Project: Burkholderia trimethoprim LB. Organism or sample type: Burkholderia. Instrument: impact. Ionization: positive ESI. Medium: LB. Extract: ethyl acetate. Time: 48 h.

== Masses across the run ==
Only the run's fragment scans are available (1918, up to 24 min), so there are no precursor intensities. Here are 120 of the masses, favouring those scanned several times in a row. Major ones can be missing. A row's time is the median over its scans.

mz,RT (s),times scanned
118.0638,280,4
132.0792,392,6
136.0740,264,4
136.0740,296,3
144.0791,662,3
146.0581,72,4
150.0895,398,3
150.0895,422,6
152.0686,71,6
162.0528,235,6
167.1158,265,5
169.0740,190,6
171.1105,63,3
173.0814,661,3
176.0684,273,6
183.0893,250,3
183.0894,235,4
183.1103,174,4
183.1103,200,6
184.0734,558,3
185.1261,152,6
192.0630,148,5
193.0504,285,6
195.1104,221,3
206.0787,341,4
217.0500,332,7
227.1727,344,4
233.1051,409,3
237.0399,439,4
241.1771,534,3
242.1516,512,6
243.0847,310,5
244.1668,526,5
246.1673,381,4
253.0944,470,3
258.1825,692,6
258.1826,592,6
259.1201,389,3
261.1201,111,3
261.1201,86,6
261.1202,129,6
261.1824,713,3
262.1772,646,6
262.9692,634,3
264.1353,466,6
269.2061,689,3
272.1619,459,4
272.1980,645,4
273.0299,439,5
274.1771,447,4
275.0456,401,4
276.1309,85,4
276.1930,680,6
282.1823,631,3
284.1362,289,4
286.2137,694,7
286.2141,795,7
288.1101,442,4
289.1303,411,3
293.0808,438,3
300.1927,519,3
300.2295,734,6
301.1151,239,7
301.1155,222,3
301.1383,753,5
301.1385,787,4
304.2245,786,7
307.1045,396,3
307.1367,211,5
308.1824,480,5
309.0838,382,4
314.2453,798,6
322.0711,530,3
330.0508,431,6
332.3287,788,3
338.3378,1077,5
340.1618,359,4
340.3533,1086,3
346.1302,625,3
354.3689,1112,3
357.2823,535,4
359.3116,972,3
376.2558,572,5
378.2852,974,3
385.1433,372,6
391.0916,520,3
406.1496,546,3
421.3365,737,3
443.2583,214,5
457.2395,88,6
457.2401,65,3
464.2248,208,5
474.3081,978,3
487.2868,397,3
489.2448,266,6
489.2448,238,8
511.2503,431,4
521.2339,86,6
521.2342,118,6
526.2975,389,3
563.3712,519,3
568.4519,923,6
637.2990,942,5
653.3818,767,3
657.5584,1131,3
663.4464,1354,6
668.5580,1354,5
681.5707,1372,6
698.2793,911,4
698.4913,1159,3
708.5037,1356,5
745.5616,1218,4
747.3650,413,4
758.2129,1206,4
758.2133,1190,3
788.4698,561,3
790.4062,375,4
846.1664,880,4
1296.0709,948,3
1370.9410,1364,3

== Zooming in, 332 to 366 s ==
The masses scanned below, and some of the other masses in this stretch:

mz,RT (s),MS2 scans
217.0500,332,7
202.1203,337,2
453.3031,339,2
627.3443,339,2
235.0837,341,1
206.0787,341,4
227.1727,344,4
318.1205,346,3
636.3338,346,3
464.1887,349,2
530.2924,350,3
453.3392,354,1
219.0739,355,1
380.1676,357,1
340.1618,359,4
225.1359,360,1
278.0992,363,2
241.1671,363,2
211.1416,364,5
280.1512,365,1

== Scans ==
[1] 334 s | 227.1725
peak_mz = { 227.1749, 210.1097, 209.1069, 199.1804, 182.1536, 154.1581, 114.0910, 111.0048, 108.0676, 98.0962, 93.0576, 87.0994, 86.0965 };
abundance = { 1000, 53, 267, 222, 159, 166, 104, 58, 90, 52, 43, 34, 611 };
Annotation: Ion C12H23N2O2+, likely [M+H]+ of C12H22N2O2; structure open. Class: Carboxylic acids and derivatives.
Structure candidates for C12H22N2O2 [M+H]+, most likely first:
  Cyclo(L-leucyl-leucyl), CC(C)CC1NC(=O)C(CC(C)C)NC1=O 51%
  Cyclo-(Leu-Ile), CCC(C)C1N=C(O)C(CC(C)C)N=C1O 4%
  something else 45%
Peaks:
  86.0965 C5H12N+
  98.0962 C6H12N+
  108.0676 C6H8N2+•
  114.0910 C6H12NO+
  154.1581 C10H20N+ loss of C2H3NO2
  182.1536 C11H20NO+ loss of CH3NO
  199.1804 C11H23N2O+ loss of CO
  227.1749 C12H23N2O2+ precursor

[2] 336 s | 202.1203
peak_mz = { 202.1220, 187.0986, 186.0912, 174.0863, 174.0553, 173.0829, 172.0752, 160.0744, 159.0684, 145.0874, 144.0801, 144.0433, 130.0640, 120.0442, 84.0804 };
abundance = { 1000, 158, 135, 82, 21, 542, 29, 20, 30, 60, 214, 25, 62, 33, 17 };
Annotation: Ion C13H16NO+, likely [M+H]+ of C13H15NO; structure open.
Structure candidates for C13H15NO [M+H]+, most likely first:
  3-methyl-2-propyl-1H-quinolin-4-one, CCCc1[nH]c2ccccc2c(=O)c1C (in silico) 10%
  2,3-diethyl-1H-quinolin-4-one, CCc1[nH]c2ccccc2c(=O)c1CC 7%
  2-butan-2-yl-1H-quinolin-4-one, CCC(C)c1cc(=O)c2ccccc2[nH]1 5%
  4-methoxy-2-propylquinoline, CCCc1cc(OC)c2ccccc2n1 5%
  something else 73%
Peaks:
  120.0442 C7H6NO+ loss of C6H10
  130.0640 C9H8N+ loss of C4H8O
  144.0433 C9H6NO+ loss of C4H10
  144.0801 C10H10N+ loss of C3H6O
  145.0874 C10H11N+•
  172.0752 C11H10NO+ loss of C2H6
  173.0829 C11H11NO+•
  186.0912 C12H12NO+ loss of CH4
  187.0986 C12H13NO+•
  202.1220 C13H16NO+ precursor

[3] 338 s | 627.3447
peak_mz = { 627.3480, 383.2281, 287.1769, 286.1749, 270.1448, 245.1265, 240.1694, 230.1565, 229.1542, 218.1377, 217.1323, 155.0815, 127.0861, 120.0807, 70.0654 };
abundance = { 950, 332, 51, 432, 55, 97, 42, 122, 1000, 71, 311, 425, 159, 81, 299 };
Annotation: Likely Isoleucine, L-prolyl-phenylalanyl-prolylglycyl-prolyl-, CCC(C)C(NC(=O)C1CCCN1C(=O)CNC(=O)C1CCCN1C(=O)C(Cc1ccccc1)NC(=O)C1CCCN1)C(=O)O or a close isomer (C32H46N6O7, [M+H]+).
Peaks:
  70.0654 C4H8N+
  120.0807 C8H10N+
  127.0861 C6H11N2O+
  155.0815 C7H11N2O2+
  229.1542 C11H21N2O3+
  270.1448 C12H20N3O4+
  286.1749 C13H24N3O4+
  383.2281 C18H31N4O5+
  627.3480 C32H47N6O7+ precursor

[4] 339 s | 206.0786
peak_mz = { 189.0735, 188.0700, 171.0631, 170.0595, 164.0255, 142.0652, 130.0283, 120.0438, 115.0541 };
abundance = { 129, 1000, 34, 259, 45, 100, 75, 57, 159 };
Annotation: Ion C11H12NO3+, likely [M+H]+ of C11H11NO3; structure open.
Peaks:
  115.0541 C9H7+ loss of C2H5NO3
  120.0438 C7H6NO+ loss of C4H6O2
  142.0652 C10H8N+ loss of CH2O2 + H2O
  170.0595 C11H8NO+ loss of 2 H2O
  188.0700 C11H10NO2+ loss of H2O

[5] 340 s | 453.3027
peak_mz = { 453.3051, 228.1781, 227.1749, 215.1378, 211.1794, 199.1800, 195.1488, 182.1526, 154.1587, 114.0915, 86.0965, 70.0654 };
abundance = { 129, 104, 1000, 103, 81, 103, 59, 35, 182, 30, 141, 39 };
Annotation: Tentative composition C23H41N4O5+.
Peaks:
  86.0965 C5H12N+
  154.1587 C10H20N+
  195.1488 C11H19N2O+
  199.1800 C11H23N2O+
  211.1794 C12H23N2O+
  215.1378 C10H19N2O3+
  227.1749 C12H23N2O2+
  453.3051 C23H41N4O5+ precursor

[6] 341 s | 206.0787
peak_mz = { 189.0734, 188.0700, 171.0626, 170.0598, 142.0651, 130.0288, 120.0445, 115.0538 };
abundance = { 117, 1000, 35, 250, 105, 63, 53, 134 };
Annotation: Ion C11H12NO3+, likely [M+H]+ of C11H11NO3; structure open.
Peaks:
  115.0538 C9H7+ loss of C2H5NO3
  120.0445 C7H6NO+ loss of C4H6O2
  142.0651 C10H8N+ loss of CH2O2 + H2O
  170.0598 C11H8NO+ loss of 2 H2O
  188.0700 C11H10NO2+ loss of H2O

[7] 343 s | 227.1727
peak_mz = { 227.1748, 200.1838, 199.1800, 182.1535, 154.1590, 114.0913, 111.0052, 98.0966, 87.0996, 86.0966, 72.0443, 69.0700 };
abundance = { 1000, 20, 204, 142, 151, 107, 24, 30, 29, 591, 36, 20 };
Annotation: Composition C12H23N2O2+; not identified further. Class: Carboxylic acids and derivatives.
Peaks:
  72.0443 C3H6NO+
  86.0966 C5H12N+
  98.0966 C6H12N+
  114.0913 C6H12NO+
  154.1590 C10H20N+ loss of C2H3NO2
  182.1535 C11H20NO+ loss of CH3NO
  199.1800 C11H23N2O+ loss of CO
  227.1748 C12H23N2O2+ precursor

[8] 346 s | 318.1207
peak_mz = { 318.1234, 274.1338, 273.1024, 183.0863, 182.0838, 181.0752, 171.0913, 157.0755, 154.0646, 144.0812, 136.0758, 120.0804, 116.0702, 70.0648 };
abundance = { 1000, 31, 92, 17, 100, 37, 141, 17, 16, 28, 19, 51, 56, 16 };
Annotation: Tentative composition C19H16N3O2+.
Peaks:
  70.0648 C4H8N+
  120.0804 C8H10N+
  136.0758 C8H10NO+
  144.0812 C10H10N+
  154.0646 C11H8N+
  157.0755 C10H9N2+
  171.0913 C11H11N2+
  181.0752 C12H9N2+
  182.0838 C12H10N2+•
  273.1024 C18H13N2O+ loss of CH3NO
  274.1338 C18H16N3+ loss of CO2
  318.1234 C19H16N3O2+ precursor

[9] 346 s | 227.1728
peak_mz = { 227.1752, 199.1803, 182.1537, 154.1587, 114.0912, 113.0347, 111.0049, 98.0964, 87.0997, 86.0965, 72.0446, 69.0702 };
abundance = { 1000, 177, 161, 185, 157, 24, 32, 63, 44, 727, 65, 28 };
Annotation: Composition C12H23N2O2+; not identified further.
Peaks:
  72.0446 C3H6NO+
  86.0965 C5H12N+
  98.0964 C6H12N+
  114.0912 C6H12NO+
  154.1587 C10H20N+ loss of C2H3NO2
  182.1537 C11H20NO+ loss of CH3NO
  199.1803 C11H23N2O+ loss of CO
  227.1752 C12H23N2O2+ precursor

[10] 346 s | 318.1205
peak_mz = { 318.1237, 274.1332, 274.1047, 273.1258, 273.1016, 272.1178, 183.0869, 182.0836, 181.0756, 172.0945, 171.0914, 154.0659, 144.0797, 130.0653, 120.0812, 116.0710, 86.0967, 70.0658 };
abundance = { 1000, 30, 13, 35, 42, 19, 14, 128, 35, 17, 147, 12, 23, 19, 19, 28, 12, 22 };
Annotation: Tentative composition C19H16N3O2+.
Peaks:
  70.0658 C4H8N+
  120.0812 C8H10N+
  130.0653 C9H8N+
  144.0797 C10H10N+
  171.0914 C11H11N2+
  181.0756 C12H9N2+
  182.0836 C12H10N2+•
  272.1178 C18H14N3+ loss of CH2O2
  273.1016 C18H13N2O+ loss of CH3NO
  273.1258 C18H15N3+•
  274.1332 C18H16N3+ loss of CO2
  318.1237 C19H16N3O2+ precursor

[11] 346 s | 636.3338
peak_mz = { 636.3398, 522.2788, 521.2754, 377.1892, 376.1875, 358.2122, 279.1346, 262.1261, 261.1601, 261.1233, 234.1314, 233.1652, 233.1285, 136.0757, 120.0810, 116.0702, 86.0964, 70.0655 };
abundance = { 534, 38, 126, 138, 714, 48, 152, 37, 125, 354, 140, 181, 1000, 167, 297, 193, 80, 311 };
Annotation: Ion C34H46N5O7+, likely [M+H]+ of C34H45N5O7; structure open.
Structure candidates for C34H45N5O7 [M+H]+, most likely first:
  CCC(C)C(NC(=O)C(N)Cc1ccccc1)C(=O)N1CCCC1C(=O)NC(Cc1ccc(O)cc1)C(=O)N1CCCC1C(=O)O (in silico) 7%
  CC(C)CC(NC(=O)C(N)Cc1ccccc1)C(=O)N1CCCC1C(=O)NC(Cc1ccc(O)cc1)C(=O)N1CCCC1C(=O)O (in silico) 3%
  something else 90%
Peaks:
  70.0655 C4H8N+
  86.0964 C5H12N+
  116.0702 C5H10NO2+
  120.0810 C8H10N+
  136.0757 C8H10NO+
  233.1285 C13H17N2O2+
  233.1652 C14H21N2O+
  261.1233 C14H17N2O3+
  261.1601 C15H21N2O2+
  358.2122 C20H28N3O3+
  521.2754 C29H37N4O5+
  636.3398 C34H46N5O7+ precursor

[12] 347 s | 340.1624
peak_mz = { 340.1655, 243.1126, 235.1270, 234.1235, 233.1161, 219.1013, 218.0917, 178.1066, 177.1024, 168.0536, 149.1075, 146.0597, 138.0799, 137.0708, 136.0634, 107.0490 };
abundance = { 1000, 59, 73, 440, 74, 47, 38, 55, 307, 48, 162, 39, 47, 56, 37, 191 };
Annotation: Ion C19H22N3O3+, likely [M+H]+ of C19H21N3O3; structure open. A better scan would help confirm this.
Peaks:
  107.0490 C7H7O+
  137.0708 C7H9N2O+
  146.0597 C9H8NO+
  149.1075 C9H13N2+
  168.0536 C7H8N2O3+•
  177.1024 C10H13N2O+
  218.0917 C11H12N3O2+
  219.1013 C13H15O3+
  233.1161 C14H17O3+
  234.1235 C12H16N3O2+
  243.1126 C14H15N2O2+ loss of C5H7NO
  340.1655 C19H22N3O3+ precursor

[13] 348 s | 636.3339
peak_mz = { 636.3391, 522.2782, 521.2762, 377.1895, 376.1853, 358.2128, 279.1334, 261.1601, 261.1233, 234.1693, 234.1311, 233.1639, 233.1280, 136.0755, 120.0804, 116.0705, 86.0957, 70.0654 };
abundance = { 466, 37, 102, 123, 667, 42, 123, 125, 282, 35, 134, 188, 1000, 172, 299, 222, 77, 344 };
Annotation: Ion C34H46N5O7+, likely [M+H]+ of C34H45N5O7; structure open.
Structure candidates for C34H45N5O7 [M+H]+, most likely first:
  CCC(C)C(NC(=O)C(N)Cc1ccccc1)C(=O)N1CCCC1C(=O)NC(Cc1ccc(O)cc1)C(=O)N1CCCC1C(=O)O (in silico) 7%
  CC(C)CC(NC(=O)C(N)Cc1ccccc1)C(=O)N1CCCC1C(=O)NC(Cc1ccc(O)cc1)C(=O)N1CCCC1C(=O)O (in silico) 3%
  something else 90%
Peaks:
  70.0654 C4H8N+
  86.0957 C5H12N+
  116.0705 C5H10NO2+
  120.0804 C8H10N+
  136.0755 C8H10NO+
  233.1280 C13H17N2O2+
  233.1639 C14H21N2O+
  261.1233 C14H17N2O3+
  261.1601 C15H21N2O2+
  279.1334 C14H19N2O4+
  358.2128 C20H28N3O3+
  376.1853 C19H26N3O5+
  636.3391 C34H46N5O7+ precursor

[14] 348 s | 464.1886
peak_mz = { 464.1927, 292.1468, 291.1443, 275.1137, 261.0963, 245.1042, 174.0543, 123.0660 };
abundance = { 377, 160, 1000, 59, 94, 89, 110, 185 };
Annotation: Tentative composition C24H26N5O5+.
Peaks:
  123.0660 C5H7N4+
  174.0543 C10H8NO2+
  275.1137 C13H15N4O3+
  291.1443 C14H19N4O3+
  464.1927 C24H26N5O5+ precursor

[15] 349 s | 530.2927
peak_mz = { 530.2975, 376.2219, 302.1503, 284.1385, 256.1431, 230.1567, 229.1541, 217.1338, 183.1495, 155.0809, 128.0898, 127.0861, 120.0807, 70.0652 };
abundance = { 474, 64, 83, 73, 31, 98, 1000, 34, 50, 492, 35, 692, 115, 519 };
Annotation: Ion C27H40N5O6+, likely [M+H]+ of C27H39N5O6; structure open.
Structure candidates for C27H39N5O6 [M+H]+, most likely first:
  CCC(C)C(NC(=O)C1CCCN1C(=O)C(Cc1ccccc1)NC(=O)C1CCCN1C(=O)CN)C(=O)O 49%
  CC(C)CC(NC(=O)C1CCCN1C(=O)C(Cc1ccccc1)NC(=O)C1CCCN1C(=O)CN)C(=O)O 21%
  something else 30%
Peaks:
  70.0652 C4H8N+
  120.0807 C8H10N+
  127.0861 C6H11N2O+
  155.0809 C7H11N2O2+
  183.1495 C10H19N2O+
  229.1541 C11H21N2O3+
  284.1385 C16H18N3O2+
  302.1503 C16H20N3O3+
  376.2219 C20H30N3O4+
  530.2975 C27H40N5O6+ precursor

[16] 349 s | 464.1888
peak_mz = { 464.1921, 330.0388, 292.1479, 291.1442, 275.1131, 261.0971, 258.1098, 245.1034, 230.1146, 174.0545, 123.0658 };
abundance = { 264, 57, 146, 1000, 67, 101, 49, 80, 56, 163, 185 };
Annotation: Tentative composition C24H26N5O5+.
Peaks:
  174.0545 C10H8NO2+
  245.1034 C12H13N4O2+
  261.0971 C12H13N4O3+
  275.1131 C13H15N4O3+
  291.1442 C14H19N4O3+
  464.1921 C24H26N5O5+ precursor

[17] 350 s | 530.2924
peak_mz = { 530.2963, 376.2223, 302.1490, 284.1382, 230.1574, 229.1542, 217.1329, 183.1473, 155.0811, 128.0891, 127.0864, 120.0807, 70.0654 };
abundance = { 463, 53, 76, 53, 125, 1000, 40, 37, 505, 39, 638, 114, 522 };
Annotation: Ion C27H40N5O6+, likely [M+H]+ of C27H39N5O6; structure open. Class: Polypeptides.
Structure candidates for C27H39N5O6 [M+H]+, most likely first:
  CCC(C)C(NC(=O)C1CCCN1C(=O)C(Cc1ccccc1)NC(=O)C1CCCN1C(=O)CN)C(=O)O 49%
  CC(C)CC(NC(=O)C1CCCN1C(=O)C(Cc1ccccc1)NC(=O)C1CCCN1C(=O)CN)C(=O)O 21%
  something else 30%
Peaks:
  70.0654 C4H8N+
  120.0807 C8H10N+
  127.0864 C6H11N2O+
  155.0811 C7H11N2O2+
  229.1542 C11H21N2O3+
  284.1382 C16H18N3O2+
  302.1490 C16H20N3O3+
  376.2223 C20H30N3O4+
  530.2963 C27H40N5O6+ precursor

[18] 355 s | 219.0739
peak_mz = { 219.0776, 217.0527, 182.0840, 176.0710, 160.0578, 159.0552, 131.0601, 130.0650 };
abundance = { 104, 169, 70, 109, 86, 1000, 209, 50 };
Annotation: Ion C11H11N2O3+, likely [M+H]+ of C11H10N2O3; structure open.
Structure candidates for C11H10N2O3 [M+H]+, most likely first:
  methyl 2-(3-cyano-N-methylanilino)-2-oxoacetate, COC(=O)C(=O)N(C)c1cccc(C#N)c1 11%
  methyl 2-(2-cyano-N-methylanilino)-2-oxoacetate, COC(=O)C(=O)N(C)c1ccccc1C#N 6%
  methyl 2-(4-cyano-N-methylanilino)-2-oxoacetate, COC(=O)C(=O)N(C)c1ccc(C#N)cc1 4%
  methyl 2-(1H-indol-3-ylamino)-2-oxoacetate, COC(=O)C(=O)Nc1c[nH]c2ccccc12 4%
  something else 75%
Peaks:
  130.0650 C9H8N+ loss of C2H3NO3
  131.0601 C8H7N2+ loss of C3H4O3
  159.0552 C9H7N2O+ loss of C2H4O2
  176.0710 C10H10NO2+ loss of HNCO
  219.0776 C11H11N2O3+ precursor

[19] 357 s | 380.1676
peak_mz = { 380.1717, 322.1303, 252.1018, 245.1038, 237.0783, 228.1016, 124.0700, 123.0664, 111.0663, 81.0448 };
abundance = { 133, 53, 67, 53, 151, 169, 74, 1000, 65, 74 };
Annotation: Small ions: 123.0664 C5H7N4+, 111.0663 C4H7N4+, 81.0448 C4H5N2+. No formula scored well. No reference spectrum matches.

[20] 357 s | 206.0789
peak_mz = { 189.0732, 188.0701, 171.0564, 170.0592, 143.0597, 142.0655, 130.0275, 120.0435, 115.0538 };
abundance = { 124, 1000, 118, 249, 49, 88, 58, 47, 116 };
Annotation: Ion C11H12NO3+, likely [M+H]+ of C11H11NO3; structure open.
Peaks:
  115.0538 C9H7+ loss of C2H5NO3
  120.0435 C7H6NO+ loss of C4H6O2
  142.0655 C10H8N+ loss of CH2O2 + H2O
  170.0592 C11H8NO+ loss of 2 H2O
  188.0701 C11H10NO2+ loss of H2O

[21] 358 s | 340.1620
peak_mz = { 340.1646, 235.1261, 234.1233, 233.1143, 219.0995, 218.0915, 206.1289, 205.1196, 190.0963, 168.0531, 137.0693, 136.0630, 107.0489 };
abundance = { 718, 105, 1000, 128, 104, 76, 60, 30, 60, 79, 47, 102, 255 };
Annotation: Ion C19H22N3O3+, likely [M+H]+ of C19H21N3O3; structure open.
Peaks:
  107.0489 C7H7O+
  136.0630 C7H8N2O+•
  190.0963 C10H12N3O+
  206.1289 C11H16N3O+
  218.0915 C11H12N3O2+
  219.0995 C11H13N3O2+•
  234.1233 C12H16N3O2+
  340.1646 C19H22N3O3+ precursor

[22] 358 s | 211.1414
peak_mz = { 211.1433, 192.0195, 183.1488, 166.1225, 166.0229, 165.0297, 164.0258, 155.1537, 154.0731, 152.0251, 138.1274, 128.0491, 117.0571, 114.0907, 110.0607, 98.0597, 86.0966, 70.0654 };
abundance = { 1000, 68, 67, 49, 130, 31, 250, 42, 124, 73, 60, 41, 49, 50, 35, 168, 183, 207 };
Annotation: Composition C11H19N2O2+; not identified further.
Peaks:
  70.0654 C4H8N+
  86.0966 C5H12N+
  98.0597 C5H8NO+
  110.0607 C6H8NO+
  114.0907 C6H12NO+ loss of C5H7NO
  117.0571 C8H7N+•
  138.1274 C9H16N+ loss of C2H3NO2
  154.0731 C7H10N2O2+•
  155.1537 C9H19N2+ loss of C2O2
  166.1225 C10H16NO+ loss of CH3NO
  183.1488 C10H19N2O+ loss of CO
  211.1433 C11H19N2O2+ precursor

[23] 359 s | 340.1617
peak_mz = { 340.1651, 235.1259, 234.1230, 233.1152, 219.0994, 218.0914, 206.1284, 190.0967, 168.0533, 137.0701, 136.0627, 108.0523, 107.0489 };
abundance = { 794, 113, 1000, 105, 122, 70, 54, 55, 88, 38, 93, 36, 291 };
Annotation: Ion C19H22N3O3+, likely [M+H]+ of C19H21N3O3; structure open.
Peaks:
  107.0489 C7H7O+
  190.0967 C10H12N3O+
  206.1284 C11H16N3O+
  218.0914 C11H12N3O2+
  219.0994 C11H13N3O2+•
  233.1152 C12H15N3O2+•
  234.1230 C12H16N3O2+
  340.1651 C19H22N3O3+ precursor

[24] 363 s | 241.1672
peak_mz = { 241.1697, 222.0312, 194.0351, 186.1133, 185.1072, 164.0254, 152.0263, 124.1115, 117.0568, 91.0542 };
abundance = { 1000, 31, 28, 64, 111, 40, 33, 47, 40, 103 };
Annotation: Composition C16H21N2+; not identified further.
Peaks:
  91.0542 C7H7+
  117.0568 C8H7N+•
  124.1115 C8H14N+
  185.1072 C12H13N2+ loss of C4H8
  241.1697 C16H21N2+ precursor

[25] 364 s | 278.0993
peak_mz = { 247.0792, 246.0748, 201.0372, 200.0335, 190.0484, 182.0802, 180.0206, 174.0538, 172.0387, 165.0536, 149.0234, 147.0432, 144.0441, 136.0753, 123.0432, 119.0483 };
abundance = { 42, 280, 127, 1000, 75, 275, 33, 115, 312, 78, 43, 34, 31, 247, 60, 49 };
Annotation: Tentative composition C14H16NO5+.
Peaks:
  119.0483 C8H7O+
  123.0432 C7H7O2+
  136.0753 C8H10NO+
  149.0234 C8H5O3+
  165.0536 C9H9O3+
  172.0387 C10H6NO2+
  174.0538 C10H8NO2+
  182.0802 C9H12NO3+ loss of C5H4O2
  200.0335 C11H6NO3+
  246.0748 C13H12NO4+ loss of CH4O

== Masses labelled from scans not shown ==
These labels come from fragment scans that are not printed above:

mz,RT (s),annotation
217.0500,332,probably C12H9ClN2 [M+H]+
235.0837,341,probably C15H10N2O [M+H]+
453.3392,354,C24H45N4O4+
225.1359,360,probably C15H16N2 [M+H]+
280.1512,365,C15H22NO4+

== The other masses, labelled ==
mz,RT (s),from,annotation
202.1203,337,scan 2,probably C13H15NO [M+H]+
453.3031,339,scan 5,tentatively C23H41N4O5+
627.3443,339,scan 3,"likely Isoleucine, L-prolyl-phenylalanyl-prolylglycyl-prolyl- or an isomer, C32H46N6O7 [M+H]+"
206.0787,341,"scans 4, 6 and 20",probably C11H11NO3 [M+H]+
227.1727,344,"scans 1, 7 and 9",probably C12H22N2O2 [M+H]+
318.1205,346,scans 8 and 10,tentatively C19H16N3O2+
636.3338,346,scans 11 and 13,probably C34H45N5O7 [M+H]+
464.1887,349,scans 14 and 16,tentatively C24H26N5O5+
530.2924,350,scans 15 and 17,probably C27H39N5O6 [M+H]+
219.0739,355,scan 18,probably C11H10N2O3 [M+H]+
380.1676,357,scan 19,unlabelled
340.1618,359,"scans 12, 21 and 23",probably C19H21N3O3 [M+H]+
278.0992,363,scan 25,tentatively C14H16NO5+
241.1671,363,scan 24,C16H21N2+
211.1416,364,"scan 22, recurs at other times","C11H19N2O2+ (perhaps background, or a peak's tail)"